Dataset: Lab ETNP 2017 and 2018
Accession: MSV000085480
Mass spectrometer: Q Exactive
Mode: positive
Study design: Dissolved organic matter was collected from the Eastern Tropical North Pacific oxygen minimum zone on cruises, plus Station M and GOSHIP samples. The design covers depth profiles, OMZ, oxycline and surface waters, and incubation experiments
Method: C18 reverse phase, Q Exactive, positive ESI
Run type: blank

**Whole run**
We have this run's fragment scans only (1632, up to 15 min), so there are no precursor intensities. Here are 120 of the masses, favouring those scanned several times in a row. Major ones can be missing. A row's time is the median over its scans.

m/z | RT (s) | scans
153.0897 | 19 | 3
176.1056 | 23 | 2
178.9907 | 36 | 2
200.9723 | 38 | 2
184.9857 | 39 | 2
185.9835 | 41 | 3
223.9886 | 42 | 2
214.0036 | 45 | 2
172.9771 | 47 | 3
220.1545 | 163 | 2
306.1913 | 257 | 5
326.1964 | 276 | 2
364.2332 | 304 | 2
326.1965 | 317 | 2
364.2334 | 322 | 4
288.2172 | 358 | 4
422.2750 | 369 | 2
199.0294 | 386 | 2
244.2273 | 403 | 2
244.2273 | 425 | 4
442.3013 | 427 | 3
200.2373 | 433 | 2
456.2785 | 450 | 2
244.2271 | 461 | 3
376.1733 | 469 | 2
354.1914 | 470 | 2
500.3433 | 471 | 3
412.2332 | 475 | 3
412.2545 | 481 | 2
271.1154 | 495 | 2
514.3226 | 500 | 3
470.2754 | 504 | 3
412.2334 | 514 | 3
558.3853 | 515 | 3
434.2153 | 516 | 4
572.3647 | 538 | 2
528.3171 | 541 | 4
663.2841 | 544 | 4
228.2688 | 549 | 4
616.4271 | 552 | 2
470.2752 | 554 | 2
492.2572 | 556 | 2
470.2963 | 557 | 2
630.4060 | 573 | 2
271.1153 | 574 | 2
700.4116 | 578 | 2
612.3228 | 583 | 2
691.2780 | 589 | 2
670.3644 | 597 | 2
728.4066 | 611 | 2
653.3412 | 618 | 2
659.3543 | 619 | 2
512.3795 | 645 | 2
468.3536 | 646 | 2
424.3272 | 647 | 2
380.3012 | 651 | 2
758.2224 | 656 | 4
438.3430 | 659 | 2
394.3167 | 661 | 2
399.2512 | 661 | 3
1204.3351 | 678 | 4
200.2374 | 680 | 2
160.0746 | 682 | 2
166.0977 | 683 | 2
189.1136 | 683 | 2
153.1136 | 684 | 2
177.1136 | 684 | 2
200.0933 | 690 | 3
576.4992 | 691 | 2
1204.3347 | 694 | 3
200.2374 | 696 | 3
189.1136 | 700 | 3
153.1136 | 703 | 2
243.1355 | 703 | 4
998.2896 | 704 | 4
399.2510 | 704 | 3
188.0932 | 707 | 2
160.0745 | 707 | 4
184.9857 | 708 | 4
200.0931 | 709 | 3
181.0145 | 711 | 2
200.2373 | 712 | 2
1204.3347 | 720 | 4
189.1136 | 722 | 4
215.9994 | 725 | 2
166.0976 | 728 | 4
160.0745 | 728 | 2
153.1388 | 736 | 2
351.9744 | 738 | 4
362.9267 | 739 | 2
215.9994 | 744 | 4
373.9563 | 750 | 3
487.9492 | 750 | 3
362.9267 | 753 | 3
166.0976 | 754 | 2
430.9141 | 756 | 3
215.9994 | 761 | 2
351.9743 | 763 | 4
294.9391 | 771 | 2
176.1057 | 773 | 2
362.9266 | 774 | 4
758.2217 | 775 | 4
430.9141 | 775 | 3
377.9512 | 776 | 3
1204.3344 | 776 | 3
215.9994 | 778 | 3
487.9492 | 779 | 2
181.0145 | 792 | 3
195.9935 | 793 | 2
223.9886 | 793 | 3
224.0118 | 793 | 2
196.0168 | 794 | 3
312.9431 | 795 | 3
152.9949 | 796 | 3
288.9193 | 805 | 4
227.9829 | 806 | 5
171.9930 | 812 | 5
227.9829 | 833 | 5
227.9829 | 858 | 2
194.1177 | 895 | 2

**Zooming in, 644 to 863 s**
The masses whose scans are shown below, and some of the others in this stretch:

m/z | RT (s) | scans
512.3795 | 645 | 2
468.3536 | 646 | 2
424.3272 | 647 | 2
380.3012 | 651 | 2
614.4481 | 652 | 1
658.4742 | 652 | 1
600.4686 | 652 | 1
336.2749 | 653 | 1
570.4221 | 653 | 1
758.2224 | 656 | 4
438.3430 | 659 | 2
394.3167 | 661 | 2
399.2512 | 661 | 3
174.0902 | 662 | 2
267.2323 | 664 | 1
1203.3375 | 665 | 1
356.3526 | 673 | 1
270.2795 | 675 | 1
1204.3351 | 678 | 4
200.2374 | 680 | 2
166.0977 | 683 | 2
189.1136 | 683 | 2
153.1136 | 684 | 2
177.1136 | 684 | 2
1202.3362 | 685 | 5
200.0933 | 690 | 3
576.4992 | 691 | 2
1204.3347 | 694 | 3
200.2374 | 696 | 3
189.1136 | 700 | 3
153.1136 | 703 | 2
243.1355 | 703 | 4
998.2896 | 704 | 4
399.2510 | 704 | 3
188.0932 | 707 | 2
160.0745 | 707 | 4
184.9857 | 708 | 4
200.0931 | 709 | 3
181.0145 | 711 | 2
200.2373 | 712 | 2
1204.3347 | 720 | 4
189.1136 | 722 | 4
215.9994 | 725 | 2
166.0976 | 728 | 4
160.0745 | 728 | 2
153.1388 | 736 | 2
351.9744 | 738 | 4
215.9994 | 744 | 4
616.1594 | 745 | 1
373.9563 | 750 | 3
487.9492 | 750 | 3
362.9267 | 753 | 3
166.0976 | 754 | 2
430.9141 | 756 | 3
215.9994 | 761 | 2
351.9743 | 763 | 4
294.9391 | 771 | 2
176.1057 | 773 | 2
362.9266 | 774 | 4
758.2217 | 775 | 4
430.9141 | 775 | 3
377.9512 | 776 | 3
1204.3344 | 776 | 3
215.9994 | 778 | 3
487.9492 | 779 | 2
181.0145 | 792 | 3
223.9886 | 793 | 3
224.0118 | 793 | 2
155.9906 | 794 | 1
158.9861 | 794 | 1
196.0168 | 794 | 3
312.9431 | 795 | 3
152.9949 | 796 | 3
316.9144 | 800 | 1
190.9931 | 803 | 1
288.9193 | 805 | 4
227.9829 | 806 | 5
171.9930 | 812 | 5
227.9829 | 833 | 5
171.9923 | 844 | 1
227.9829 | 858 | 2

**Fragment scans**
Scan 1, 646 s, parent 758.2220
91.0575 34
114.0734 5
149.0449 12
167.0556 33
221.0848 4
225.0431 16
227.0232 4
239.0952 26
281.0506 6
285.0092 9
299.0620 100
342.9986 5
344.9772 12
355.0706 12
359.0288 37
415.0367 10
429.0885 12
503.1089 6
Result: Reads as siloxane background ion.

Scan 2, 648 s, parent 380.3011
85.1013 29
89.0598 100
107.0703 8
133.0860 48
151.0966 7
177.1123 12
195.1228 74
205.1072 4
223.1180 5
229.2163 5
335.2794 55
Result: Likely formula C19H38O6 ([M+NH4]+, ion C19H42NO6+).
Assigned peaks:
- 85.1013 C6H13+
- 89.0598 C4H9O2+
- 107.0703 C4H11O3+
- 133.0860 C6H13O3+
- 151.0966 C6H15O4+
- 177.1123 C8H17O4+
- 195.1228 C8H19O5+
- 205.1072 C9H17O5+
- 223.1180 C9H19O6+
- 229.2163 C14H29O2+
- 335.2794 C18H39O5+
Ranked candidates for C19H38O6 [M+NH4]+:
- 0.18 CCCCCCCCCCOCCOCCOCCOCCOC=O (in silico)
- 0.82 other

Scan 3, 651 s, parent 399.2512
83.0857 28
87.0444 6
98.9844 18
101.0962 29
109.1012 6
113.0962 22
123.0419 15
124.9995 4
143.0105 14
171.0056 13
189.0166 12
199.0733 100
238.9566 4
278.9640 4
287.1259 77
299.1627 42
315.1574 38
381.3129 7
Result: [M+H]+ of C18H39O7P, probably Tri(butoxyethyl)phosphate, CCCCOCCOP(=O)(OCCOCCCC)OCCOCCCC.
Assigned peaks:
- 83.0857 C6H11+
- 87.0444 C4H7O2+
- 98.9844 H4O4P+
- 101.0962 C6H13O+
- 109.1012 C8H13+
- 113.0962 C7H13O+
- 124.9995 C2H6O4P+
- 143.0105 C2H8O5P+
- 171.0056 C3H8O6P+
- 189.0166 C3H10O7P+
- 199.0733 C6H16O5P+
- 287.1259 C10H24O7P+
- 299.1627 C12H28O6P+
- 315.1574 C12H28O7P+
Ranked candidates for C18H39O7P [M+H]+:
- 0.87 Tri(butoxyethyl)phosphate, CCCCOCCOP(=O)(OCCOCCCC)OCCOCCCC
- 0.13 other

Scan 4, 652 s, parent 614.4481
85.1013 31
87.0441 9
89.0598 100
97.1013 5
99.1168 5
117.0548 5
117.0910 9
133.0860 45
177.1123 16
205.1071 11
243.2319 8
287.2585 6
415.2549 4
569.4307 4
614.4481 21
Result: Likely formula C30H60O11 ([M+NH4]+, ion C30H64NO11+).
Assigned peaks:
- 85.1013 C6H13+
- 87.0441 C4H7O2+
- 89.0598 C4H9O2+
- 97.1013 C7H13+
- 99.1168 C7H15+
- 117.0548 C5H9O3+
- 117.0910 C6H13O2+
- 133.0860 C6H13O3+
- 177.1123 C8H17O4+
- 205.1071 C9H17O5+
- 243.2319 C15H31O2+
- 287.2585 C17H35O3+
- 415.2549 C18H39O10+
- 614.4481 C30H64NO11+ (precursor)
Ranked candidates for C30H60O11 [M+NH4]+:
- 0.11 CCCCCCCCCCCOCCOCCOCCOCCOCCOCCOCCOCCOCCC(=O)O (in silico)
- 0.06 CCCCCCCCCCCC(=O)OCCOCCOCCOCCOCCOCCOCCOCCOCCO
- 0.06 CCCCCCCCCCCOCCOCCOCCOCCOCCOCCOCCOCCOCC(=O)OC (in silico)
- 0.77 other

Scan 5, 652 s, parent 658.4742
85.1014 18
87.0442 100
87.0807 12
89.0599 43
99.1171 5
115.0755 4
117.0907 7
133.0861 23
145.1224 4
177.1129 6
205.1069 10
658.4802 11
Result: Likely formula C32H64O12 ([M+NH4]+, ion C32H68NO12+). A better scan would help confirm this.
Assigned peaks:
- 85.1014 C6H13+
- 87.0442 C4H7O2+
- 87.0807 C5H11O+
- 89.0599 C4H9O2+
- 99.1171 C7H15+
- 115.0755 C6H11O2+
- 117.0907 C6H13O2+
- 133.0861 C6H13O3+
- 145.1224 C8H17O2+
- 177.1129 C8H17O4+
- 205.1069 C9H17O5+
- 658.4802 C32H68NO12+ (precursor)
Ranked candidates for C32H64O12 [M+NH4]+:
- 0.05 CCCCCCCCCCCC(=O)OCCOCCOCCOCCOCCOCCOCCOCCOCCOCCO
- 0.04 CCCCCCCCCCOCCOCCOCCOCCOCCOCCOCCOCCOCCOCCOC(C)=O
- 0.03 CCCCCCCCCCCCOCCOCCOCCOCCOCCOCCOCCOCCOCCOCC(=O)O
- 0.03 CCCCCCCCCCCOCCOCCOCCOCCOCCOCCOCCOCCOCCOCCC(=O)O (in silico)
- 0.85 other

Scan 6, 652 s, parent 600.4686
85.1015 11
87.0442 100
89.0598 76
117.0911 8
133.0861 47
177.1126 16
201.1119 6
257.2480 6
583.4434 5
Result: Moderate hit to Polidocanol, CCCCCCCCCCCCOCCOCCOCCOCCOCCOCCOCCOCCOCCO; C30H62O10 as [M+NH4]+. The formula is firmer than the structure. Chain isomers are possible.
Assigned peaks:
- 85.1015 C6H13+
- 87.0442 C4H7O2+
- 89.0598 C4H9O2+
- 117.0911 C6H13O2+
- 133.0861 C6H13O3+
- 177.1126 C8H17O4+
- 257.2480 C16H33O2+
- 583.4434 C30H63O10+

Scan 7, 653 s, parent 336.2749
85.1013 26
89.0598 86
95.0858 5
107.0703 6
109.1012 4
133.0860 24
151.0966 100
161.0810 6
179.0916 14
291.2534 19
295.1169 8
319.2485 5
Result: Likely formula C17H34O5 ([M+NH4]+, ion C17H38NO5+).
Assigned peaks:
- 85.1013 C6H13+
- 95.0858 C7H11+
- 107.0703 C4H11O3+
- 109.1012 C8H13+
- 151.0966 C6H15O4+
- 161.0810 C7H13O4+
- 179.0916 C7H15O5+
- 291.2534 C16H35O4+
- 319.2485 C17H35O5+
Ranked candidates for C17H34O5 [M+NH4]+:
- 0.17 CCCCCCCCCCOCCOCCOCCOC=O (in silico)
- 0.83 other

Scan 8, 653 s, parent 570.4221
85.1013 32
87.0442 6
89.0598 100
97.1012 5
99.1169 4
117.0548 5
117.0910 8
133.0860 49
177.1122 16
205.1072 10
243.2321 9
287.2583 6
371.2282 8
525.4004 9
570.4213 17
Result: Likely formula C28H56O10 ([M+NH4]+, ion C28H60NO10+).
Assigned peaks:
- 85.1013 C6H13+
- 87.0442 C4H7O2+
- 89.0598 C4H9O2+
- 97.1012 C7H13+
- 99.1169 C7H15+
- 117.0548 C5H9O3+
- 117.0910 C6H13O2+
- 133.0860 C6H13O3+
- 177.1122 C8H17O4+
- 205.1072 C9H17O5+
- 243.2321 C15H31O2+
- 287.2583 C17H35O3+
- 371.2282 C16H35O9+
- 525.4004 C27H57O9+
- 570.4213 C28H60NO10+ (precursor)

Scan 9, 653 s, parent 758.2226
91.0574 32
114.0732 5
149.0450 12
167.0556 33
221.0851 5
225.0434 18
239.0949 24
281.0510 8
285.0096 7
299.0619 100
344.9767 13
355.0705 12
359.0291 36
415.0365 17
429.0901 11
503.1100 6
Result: Reads as siloxane background ion.

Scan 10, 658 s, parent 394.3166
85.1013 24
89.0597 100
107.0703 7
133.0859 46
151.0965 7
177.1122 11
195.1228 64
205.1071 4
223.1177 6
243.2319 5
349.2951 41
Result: Likely formula C20H40O6 ([M+NH4]+, ion C20H44NO6+).
Assigned peaks:
- 85.1013 C6H13+
- 89.0597 C4H9O2+
- 107.0703 C4H11O3+
- 133.0859 C6H13O3+
- 151.0965 C6H15O4+
- 177.1122 C8H17O4+
- 195.1228 C8H19O5+
- 205.1071 C9H17O5+
- 223.1177 C9H19O6+
- 243.2319 C15H31O2+
- 349.2951 C19H41O5+
Ranked candidates for C20H40O6 [M+NH4]+:
- 0.11 CCCCCCCCCCCOCCOCCOCCOCCOC=O (in silico)
- 0.03 CCCCCCCCC=COCCOCCOCCOCCOCCO (in silico)
- 0.86 other

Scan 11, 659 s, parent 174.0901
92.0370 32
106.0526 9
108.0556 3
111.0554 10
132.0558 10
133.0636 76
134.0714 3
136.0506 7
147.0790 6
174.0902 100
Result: Unknown.

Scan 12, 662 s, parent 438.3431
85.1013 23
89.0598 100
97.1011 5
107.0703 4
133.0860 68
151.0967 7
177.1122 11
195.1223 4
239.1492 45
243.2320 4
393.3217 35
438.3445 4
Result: Best ion formula, uncertain: C22H48NO7+. Another ion of the same compound would help confirm this.
Assigned peaks:
- 85.1013 C6H13+
- 89.0598 C4H9O2+
- 97.1011 C7H13+
- 107.0703 C4H11O3+
- 133.0860 C6H13O3+
- 151.0967 C6H15O4+
- 177.1122 C8H17O4+
- 195.1223 C8H19O5+
- 239.1492 C10H23O6+
- 243.2320 C15H31O2+
- 393.3217 C21H45O6+
- 438.3445 C22H48NO7+ (precursor)

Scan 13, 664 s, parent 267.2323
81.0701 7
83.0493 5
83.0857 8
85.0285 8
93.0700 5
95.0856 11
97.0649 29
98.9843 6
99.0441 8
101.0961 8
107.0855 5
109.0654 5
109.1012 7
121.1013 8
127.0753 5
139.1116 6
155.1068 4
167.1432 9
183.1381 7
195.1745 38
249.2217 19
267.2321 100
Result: The ion is C17H31O2+.
Assigned peaks:
- 81.0701 C6H9+
- 83.0493 C5H7O+
- 83.0857 C6H11+
- 85.0285 C4H5O2+
- 93.0700 C7H9+
- 95.0856 C7H11+
- 97.0649 C6H9O+
- 99.0441 C5H7O2+
- 101.0961 C6H13O+
- 107.0855 C8H11+
- 109.0654 C7H9O+
- 109.1012 C8H13+
- 121.1013 C9H13+
- 127.0753 C7H11O2+
- 139.1116 C9H15O+
- 155.1068 C9H15O2+
- 167.1432 C11H19O+
- 183.1381 C11H19O2+
- 195.1745 C13H23O+
- 249.2217 C17H29O+
- 267.2321 C17H31O2+ (precursor)

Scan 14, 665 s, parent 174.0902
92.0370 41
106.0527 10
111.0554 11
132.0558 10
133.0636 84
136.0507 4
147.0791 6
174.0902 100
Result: No confident match or formula.

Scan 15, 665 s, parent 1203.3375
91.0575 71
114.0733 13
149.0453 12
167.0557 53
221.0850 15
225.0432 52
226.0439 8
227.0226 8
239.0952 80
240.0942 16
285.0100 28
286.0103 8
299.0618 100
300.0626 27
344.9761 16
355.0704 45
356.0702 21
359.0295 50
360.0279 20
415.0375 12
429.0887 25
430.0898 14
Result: Reads as siloxane background ion.

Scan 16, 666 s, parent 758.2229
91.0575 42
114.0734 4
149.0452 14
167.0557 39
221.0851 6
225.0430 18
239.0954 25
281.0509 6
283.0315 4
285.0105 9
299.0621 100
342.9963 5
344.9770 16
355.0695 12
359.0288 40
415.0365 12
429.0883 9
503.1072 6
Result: Reads as siloxane background ion.

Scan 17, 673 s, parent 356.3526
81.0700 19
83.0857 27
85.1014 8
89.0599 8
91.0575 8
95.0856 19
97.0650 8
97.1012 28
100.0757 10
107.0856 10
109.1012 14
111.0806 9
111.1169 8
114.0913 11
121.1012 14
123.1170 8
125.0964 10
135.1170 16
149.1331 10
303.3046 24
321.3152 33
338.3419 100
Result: The ion is C22H46NO2+.
Assigned peaks:
- 81.0700 C6H9+
- 83.0857 C6H11+
- 85.1014 C6H13+
- 95.0856 C7H11+
- 97.0650 C6H9O+
- 97.1012 C7H13+
- 100.0757 C5H10NO+
- 107.0856 C8H11+
- 109.1012 C8H13+
- 111.0806 C7H11O+
- 111.1169 C8H15+
- 114.0913 C6H12NO+
- 121.1012 C9H13+
- 123.1170 C9H15+
- 125.0964 C8H13O+
- 135.1170 C10H15+
- 149.1331 C11H17+
- 303.3046 C22H39+
- 321.3152 C22H41O+
- 338.3419 C22H44NO+

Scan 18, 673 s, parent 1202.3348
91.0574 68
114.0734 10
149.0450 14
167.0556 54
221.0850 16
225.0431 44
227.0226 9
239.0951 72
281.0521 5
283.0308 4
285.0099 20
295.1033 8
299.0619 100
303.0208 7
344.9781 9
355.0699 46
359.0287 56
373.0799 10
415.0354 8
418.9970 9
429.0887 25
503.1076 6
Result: Reads as siloxane background ion.

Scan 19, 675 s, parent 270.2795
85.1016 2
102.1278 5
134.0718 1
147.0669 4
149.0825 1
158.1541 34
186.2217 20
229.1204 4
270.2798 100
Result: The ion is C17H36NO+.
Assigned peaks:
- 85.1016 C6H13+
- 102.1278 C6H16N+
- 158.1541 C9H20NO+
- 186.2217 C12H28N+
- 270.2798 C17H36NO+ (precursor)
Ranked candidates for C17H35NO [M+H]+:
- 0.21 N-octylnonanamide, CCCCCCCCNC(=O)CCCCCCCC
- 0.79 other

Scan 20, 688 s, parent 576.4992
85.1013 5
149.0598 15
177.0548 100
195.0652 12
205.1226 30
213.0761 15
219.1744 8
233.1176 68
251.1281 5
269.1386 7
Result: Likely formula C36H62O4 ([M+NH4]+, ion C36H66NO4+).
Assigned peaks:
- 85.1013 C6H13+
- 149.0598 C9H9O2+
- 177.0548 C10H9O3+
- 195.0652 C10H11O4+
- 205.1226 C13H17O2+
- 219.1744 C15H23O+
- 233.1176 C14H17O3+
- 251.1281 C14H19O4+

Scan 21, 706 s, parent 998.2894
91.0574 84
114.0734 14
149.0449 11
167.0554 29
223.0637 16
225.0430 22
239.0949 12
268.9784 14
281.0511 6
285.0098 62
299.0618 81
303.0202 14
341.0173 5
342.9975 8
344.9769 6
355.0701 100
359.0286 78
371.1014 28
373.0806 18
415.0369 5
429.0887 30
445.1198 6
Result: Reads as siloxane background ion.

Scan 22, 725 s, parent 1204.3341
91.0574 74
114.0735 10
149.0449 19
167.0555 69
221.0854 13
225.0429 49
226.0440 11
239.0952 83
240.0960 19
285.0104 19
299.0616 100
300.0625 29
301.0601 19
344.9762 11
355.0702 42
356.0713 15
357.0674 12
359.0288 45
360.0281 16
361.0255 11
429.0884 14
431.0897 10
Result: Reads as siloxane background ion.

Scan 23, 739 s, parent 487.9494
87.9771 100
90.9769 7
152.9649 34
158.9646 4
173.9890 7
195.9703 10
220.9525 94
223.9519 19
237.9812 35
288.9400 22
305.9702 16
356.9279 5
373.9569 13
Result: Reads as inorganic or metal-containing ion.

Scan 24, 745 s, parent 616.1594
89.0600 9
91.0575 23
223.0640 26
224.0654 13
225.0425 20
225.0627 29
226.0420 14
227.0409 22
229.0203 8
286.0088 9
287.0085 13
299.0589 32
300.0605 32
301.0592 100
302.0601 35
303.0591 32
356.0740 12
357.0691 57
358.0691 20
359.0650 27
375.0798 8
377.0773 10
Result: Unassigned.

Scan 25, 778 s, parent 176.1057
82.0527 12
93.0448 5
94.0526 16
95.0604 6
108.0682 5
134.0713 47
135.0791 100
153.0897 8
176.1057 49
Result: No confident match or formula.

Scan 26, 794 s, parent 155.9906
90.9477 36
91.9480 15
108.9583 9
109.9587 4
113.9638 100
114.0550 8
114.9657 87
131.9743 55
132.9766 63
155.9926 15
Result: Reads as inorganic or metal-containing ion.

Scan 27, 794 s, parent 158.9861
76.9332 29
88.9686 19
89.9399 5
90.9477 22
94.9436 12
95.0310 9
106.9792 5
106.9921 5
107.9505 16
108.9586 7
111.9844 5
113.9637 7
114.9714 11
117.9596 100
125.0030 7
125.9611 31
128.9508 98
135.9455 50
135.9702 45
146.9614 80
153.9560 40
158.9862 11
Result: Reads as inorganic or metal-containing ion.

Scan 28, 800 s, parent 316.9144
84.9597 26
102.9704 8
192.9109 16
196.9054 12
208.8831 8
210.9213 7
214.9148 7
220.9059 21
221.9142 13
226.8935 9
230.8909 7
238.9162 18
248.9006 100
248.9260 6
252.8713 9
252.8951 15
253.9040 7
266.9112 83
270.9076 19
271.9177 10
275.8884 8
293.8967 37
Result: Reads as inorganic or metal-containing ion.

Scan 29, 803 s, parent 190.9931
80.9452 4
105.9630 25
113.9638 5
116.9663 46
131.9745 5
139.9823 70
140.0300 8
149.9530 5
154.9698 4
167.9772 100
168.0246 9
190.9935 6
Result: Reads as inorganic or metal-containing ion.

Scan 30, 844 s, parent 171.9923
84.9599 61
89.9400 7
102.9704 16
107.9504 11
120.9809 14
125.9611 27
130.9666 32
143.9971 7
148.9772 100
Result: Reads as inorganic or metal-containing ion.

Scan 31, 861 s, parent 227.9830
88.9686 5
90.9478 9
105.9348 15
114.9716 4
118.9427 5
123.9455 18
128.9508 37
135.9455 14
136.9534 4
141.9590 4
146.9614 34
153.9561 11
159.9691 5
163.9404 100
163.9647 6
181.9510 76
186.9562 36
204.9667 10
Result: Reads as inorganic or metal-containing ion.

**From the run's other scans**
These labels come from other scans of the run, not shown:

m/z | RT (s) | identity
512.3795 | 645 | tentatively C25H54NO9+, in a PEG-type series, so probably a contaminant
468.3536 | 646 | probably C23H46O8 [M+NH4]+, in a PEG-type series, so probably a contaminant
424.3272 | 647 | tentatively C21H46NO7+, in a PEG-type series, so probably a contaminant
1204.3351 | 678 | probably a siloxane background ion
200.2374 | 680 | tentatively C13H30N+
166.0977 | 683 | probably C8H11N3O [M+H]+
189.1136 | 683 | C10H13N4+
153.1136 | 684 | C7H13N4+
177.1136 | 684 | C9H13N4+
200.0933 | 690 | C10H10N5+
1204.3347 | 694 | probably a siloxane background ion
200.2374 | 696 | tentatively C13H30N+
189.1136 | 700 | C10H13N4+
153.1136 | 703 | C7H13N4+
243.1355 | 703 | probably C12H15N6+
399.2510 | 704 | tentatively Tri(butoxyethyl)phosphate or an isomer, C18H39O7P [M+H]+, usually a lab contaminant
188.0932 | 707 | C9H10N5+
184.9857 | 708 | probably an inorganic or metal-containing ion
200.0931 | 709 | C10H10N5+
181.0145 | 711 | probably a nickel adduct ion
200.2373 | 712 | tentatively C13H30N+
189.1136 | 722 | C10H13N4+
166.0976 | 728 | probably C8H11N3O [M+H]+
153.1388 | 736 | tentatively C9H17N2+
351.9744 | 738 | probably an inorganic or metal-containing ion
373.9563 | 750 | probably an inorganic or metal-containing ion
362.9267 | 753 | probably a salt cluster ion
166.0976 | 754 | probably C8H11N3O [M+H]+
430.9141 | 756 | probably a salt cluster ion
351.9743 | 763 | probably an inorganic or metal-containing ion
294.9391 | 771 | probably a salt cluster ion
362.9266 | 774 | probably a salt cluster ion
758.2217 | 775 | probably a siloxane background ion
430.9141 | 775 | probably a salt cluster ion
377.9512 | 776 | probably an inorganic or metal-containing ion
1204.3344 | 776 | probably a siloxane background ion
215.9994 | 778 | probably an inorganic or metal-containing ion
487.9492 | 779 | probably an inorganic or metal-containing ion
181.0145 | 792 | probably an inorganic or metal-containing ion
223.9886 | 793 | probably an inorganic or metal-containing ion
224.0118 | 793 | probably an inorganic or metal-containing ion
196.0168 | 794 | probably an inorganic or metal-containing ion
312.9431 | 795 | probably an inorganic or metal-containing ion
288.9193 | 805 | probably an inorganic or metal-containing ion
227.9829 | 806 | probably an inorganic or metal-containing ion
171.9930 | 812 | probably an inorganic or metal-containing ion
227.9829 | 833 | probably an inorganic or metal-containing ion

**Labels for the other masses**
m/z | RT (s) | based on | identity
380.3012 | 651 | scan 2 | probably C19H38O6 [M+NH4]+, in a PEG-type series, so probably a contaminant
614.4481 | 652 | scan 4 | probably C30H60O11 [M+NH4]+, in a PEG-type series, so probably a contaminant
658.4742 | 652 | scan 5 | probably C32H64O12 [M+NH4]+, in a PEG-type series, so probably a contaminant
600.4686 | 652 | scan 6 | tentatively Polidocanol or an isomer, C30H62O10 [M+NH4]+, usually a lab contaminant
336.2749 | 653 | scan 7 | probably C17H34O5 [M+NH4]+, in a PEG-type series, so probably a contaminant
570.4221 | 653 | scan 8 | probably C28H56O10 [M+NH4]+, in a PEG-type series, so probably a contaminant
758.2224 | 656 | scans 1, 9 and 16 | probably a siloxane background ion
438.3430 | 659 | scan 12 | tentatively C22H48NO7+, in a PEG-type series, so probably a contaminant
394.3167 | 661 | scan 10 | probably C20H40O6 [M+NH4]+, in a PEG-type series, so probably a contaminant
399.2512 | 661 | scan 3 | likely Tri(butoxyethyl)phosphate, C18H39O7P [M+H]+, usually a lab contaminant
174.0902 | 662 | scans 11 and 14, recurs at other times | unassigned (perhaps background, or a peak's tail)
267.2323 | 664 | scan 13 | C17H31O2+
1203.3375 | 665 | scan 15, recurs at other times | probably a siloxane background ion (perhaps background, or a peak's tail)
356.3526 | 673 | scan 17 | C22H46NO2+
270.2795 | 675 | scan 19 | C17H36NO+
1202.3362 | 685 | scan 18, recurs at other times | probably a siloxane background ion (perhaps background, or a peak's tail)
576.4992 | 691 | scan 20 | probably C36H62O4 [M+NH4]+
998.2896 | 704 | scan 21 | probably a siloxane background ion
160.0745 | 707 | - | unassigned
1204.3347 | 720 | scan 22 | probably a siloxane background ion
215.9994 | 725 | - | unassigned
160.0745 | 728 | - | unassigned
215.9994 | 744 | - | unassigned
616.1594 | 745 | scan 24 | unassigned
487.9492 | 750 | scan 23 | probably an inorganic or metal-containing ion
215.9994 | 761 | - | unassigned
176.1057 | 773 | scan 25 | unassigned
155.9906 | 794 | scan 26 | probably an inorganic or metal-containing ion
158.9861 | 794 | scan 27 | probably an inorganic or metal-containing ion
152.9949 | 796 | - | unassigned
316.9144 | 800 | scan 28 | probably an inorganic or metal-containing ion
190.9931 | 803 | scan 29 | probably an inorganic or metal-containing ion
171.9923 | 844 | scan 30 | probably an inorganic or metal-containing ion
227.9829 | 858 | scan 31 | probably an inorganic or metal-containing ion